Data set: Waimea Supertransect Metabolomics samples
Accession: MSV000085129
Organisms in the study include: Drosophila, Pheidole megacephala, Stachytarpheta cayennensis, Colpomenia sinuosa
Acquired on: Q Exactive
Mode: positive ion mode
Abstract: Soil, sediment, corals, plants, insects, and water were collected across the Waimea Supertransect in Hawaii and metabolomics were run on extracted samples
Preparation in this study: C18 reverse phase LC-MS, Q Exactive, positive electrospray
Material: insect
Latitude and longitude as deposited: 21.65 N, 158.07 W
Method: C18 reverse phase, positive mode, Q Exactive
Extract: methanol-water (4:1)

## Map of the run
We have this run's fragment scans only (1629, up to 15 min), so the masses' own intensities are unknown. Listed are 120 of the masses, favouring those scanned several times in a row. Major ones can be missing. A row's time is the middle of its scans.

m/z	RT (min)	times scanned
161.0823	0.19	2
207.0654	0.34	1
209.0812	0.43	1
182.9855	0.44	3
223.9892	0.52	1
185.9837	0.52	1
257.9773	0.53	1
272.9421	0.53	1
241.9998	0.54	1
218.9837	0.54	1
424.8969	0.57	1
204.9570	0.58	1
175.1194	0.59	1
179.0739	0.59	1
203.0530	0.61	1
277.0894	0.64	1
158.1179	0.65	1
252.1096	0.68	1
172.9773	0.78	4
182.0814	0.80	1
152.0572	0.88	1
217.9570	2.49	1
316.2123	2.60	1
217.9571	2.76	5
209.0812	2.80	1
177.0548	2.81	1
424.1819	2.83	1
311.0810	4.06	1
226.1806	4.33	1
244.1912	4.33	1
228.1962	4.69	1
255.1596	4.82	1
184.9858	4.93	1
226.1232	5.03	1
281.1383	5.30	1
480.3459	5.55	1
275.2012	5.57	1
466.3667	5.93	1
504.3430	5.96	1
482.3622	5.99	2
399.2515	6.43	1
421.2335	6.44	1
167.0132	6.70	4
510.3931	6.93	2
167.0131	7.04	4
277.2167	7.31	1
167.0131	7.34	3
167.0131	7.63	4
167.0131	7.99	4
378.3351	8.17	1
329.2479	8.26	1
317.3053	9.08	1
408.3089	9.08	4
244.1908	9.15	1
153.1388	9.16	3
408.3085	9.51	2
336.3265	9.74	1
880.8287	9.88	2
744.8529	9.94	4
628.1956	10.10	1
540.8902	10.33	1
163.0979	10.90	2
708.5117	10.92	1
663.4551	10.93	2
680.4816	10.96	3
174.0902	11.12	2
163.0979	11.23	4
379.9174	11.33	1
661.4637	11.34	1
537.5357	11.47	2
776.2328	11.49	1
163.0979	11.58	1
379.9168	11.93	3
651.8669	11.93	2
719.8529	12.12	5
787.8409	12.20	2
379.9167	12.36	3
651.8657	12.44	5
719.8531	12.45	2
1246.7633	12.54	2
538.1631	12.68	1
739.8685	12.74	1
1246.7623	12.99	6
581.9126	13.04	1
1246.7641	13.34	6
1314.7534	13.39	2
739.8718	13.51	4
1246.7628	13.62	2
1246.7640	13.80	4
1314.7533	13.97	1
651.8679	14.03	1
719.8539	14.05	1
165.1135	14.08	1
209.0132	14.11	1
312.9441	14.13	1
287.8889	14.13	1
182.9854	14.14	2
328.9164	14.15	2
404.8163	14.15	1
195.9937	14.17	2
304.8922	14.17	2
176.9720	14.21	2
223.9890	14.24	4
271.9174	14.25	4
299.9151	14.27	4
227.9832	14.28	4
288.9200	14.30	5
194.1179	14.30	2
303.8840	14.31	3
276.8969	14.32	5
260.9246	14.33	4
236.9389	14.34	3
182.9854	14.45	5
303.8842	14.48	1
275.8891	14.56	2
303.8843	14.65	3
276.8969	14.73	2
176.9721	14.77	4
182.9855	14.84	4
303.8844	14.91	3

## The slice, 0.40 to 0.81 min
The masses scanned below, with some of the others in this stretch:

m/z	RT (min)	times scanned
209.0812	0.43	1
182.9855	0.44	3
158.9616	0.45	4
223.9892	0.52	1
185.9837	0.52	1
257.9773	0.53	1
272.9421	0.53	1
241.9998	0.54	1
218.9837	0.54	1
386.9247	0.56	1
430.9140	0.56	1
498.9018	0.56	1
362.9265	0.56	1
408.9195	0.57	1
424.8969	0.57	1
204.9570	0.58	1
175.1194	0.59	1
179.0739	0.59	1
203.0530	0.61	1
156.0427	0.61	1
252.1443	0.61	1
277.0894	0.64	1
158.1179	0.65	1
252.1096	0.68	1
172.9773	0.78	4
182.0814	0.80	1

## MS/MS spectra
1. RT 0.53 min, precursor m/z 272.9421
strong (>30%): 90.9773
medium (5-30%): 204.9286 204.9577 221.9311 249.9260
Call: Reads as inorganic or metal-containing ion. Confidence 0.80.

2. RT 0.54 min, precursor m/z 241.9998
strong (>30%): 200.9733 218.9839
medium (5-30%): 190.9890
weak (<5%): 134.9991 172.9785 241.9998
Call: Reads as inorganic or metal-containing ion. Confidence 0.80.

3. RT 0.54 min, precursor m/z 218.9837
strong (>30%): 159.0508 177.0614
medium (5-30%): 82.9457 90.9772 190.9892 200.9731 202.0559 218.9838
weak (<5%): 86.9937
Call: Reads as inorganic or metal-containing ion. This scan alone may not settle the call. Confidence 0.78.

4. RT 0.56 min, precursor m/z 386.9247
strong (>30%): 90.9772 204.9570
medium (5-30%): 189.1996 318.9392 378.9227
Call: Reads as inorganic or metal-containing ion. Confidence 0.80.

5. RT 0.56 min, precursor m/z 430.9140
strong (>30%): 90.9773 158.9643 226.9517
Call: Reads as salt cluster ion. Confidence 0.84.

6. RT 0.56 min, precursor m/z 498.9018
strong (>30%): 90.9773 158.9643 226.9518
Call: Reads as salt cluster ion. Confidence 0.96.

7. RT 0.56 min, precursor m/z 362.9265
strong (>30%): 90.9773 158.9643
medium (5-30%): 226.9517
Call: Reads as salt cluster ion. Confidence 0.94.

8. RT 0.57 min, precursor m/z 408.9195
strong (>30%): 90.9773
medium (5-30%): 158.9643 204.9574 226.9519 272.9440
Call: Reads as inorganic or metal-containing ion. Confidence 0.80.

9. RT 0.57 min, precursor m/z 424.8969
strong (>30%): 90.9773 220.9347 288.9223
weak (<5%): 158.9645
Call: Reads as inorganic or metal-containing ion. This scan alone may not settle the call. Confidence 0.78.

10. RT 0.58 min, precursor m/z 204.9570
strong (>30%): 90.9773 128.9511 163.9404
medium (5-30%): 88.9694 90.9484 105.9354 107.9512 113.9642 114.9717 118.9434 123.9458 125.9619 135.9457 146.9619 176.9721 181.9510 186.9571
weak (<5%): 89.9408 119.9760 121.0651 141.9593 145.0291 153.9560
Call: Reads as inorganic or metal-containing ion. Confidence 0.80.

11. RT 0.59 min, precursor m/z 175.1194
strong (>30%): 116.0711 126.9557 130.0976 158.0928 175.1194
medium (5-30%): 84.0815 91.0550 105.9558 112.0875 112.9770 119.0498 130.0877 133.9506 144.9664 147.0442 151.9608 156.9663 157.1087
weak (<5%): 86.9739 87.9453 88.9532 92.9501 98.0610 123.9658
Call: [M+H]+ of C6H14N4O2, probably Arginine, NC(N)=NCCCC(N)C(=O)O. This scan alone may not settle the call. Confidence 0.84.
Ranked candidates for C6H14N4O2 [M+H]+: Arginine, NC(N)=NCCCC(N)C(=O)O, p=0.84 | other, p=0.16
Peak assignments: m/z 175.1194 C6H15N4O2+ precursor | m/z 158.0928 C6H12N3O2+ (loss of NH3) | m/z 157.1087 C6H13N4O+ (loss of H2O) | m/z 130.0976 C5H12N3O+ (loss of CH3NO) | m/z 116.0711 C5H10NO2+ (loss of CH5N3) | m/z 112.0875 C5H10N3+ (loss of CH5NO2) | m/z 98.0610 C5H8NO+ (loss of CH7N3O) | m/z 84.0815 C5H10N+ (loss of CH5N3O2)

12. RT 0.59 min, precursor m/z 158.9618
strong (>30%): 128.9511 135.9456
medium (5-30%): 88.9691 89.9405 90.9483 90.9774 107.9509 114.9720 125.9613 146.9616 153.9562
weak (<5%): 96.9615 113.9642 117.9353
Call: Reads as salt cluster ion. Confidence 0.80.

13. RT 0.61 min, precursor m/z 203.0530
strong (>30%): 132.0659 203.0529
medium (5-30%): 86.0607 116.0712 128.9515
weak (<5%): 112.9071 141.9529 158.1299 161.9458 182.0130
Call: Ion formula probably C6H12NaO6+. This scan alone may not settle the call.

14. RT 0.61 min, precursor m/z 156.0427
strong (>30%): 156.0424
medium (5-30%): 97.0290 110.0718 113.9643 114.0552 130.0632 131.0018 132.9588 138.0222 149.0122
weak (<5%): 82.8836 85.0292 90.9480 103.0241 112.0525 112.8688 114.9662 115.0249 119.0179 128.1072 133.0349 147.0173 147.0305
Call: Mass differences fit CO2 to 112.0525.

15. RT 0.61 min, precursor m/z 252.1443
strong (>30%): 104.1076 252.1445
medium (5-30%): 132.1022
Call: Likely formula C10H22NO6 ([M]+, ion C10H22NO6+). Confidence 0.80.
Ranked candidates for C10H22NO6 [M]+: C[N+](C)(C)CCOC(=O)C(O)C(O)C(O)CO (in silico), p=0.20 | other, p=0.80
Peak assignments: m/z 252.1445 C10H22NO6+ precursor | m/z 132.1022 C6H14NO2+ | m/z 104.1076 C5H14NO+

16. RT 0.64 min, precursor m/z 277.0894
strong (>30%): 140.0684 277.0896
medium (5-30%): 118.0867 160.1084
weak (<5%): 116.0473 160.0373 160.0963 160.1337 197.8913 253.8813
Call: Ion formula probably C9H18NaO8+. This ion alone may not settle the call.

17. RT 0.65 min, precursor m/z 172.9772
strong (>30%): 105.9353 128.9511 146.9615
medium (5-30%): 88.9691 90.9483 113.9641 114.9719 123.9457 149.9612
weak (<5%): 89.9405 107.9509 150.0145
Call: Reads as inorganic or metal-containing ion. Confidence 0.80.

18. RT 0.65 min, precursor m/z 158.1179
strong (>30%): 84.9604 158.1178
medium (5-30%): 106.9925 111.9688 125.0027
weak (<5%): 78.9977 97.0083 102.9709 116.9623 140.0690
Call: Composition C8H16NO2+; not identified further. This ion alone may not settle the call.

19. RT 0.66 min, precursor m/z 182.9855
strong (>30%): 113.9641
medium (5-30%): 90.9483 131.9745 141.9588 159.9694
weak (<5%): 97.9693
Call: Reads as inorganic or metal-containing ion. Confidence 0.80.

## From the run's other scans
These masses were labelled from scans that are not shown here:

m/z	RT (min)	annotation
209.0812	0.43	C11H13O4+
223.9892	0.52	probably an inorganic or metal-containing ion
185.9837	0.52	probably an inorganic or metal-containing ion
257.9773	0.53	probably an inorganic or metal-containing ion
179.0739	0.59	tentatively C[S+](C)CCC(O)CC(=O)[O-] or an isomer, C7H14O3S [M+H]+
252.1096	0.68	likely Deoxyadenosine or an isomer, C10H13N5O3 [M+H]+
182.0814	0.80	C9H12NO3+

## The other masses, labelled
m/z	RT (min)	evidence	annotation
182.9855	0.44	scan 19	probably an inorganic or metal-containing ion
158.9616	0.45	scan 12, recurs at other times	probably a salt cluster ion (perhaps background, or a peak's tail)
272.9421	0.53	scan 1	probably an inorganic or metal-containing ion
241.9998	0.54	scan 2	probably an inorganic or metal-containing ion
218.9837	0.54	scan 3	probably an inorganic or metal-containing ion
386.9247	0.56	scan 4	probably an inorganic or metal-containing ion
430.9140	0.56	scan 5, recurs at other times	probably a salt cluster ion (perhaps background, or a peak's tail)
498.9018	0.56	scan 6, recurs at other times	probably a salt cluster ion (perhaps background, or a peak's tail)
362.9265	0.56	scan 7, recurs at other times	probably a salt cluster ion (perhaps background, or a peak's tail)
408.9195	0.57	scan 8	probably an inorganic or metal-containing ion
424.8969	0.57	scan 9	probably an inorganic or metal-containing ion
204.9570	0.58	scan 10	probably an inorganic or metal-containing ion
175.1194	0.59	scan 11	likely Arginine, C6H14N4O2 [M+H]+
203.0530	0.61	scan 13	tentatively C6H12NaO6+
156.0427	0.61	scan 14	not assigned
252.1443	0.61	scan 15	probably C10H22NO6 [M]+
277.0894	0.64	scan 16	tentatively C9H18NaO8+
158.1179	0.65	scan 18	probably C8H16NO2+
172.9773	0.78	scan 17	probably an inorganic or metal-containing ion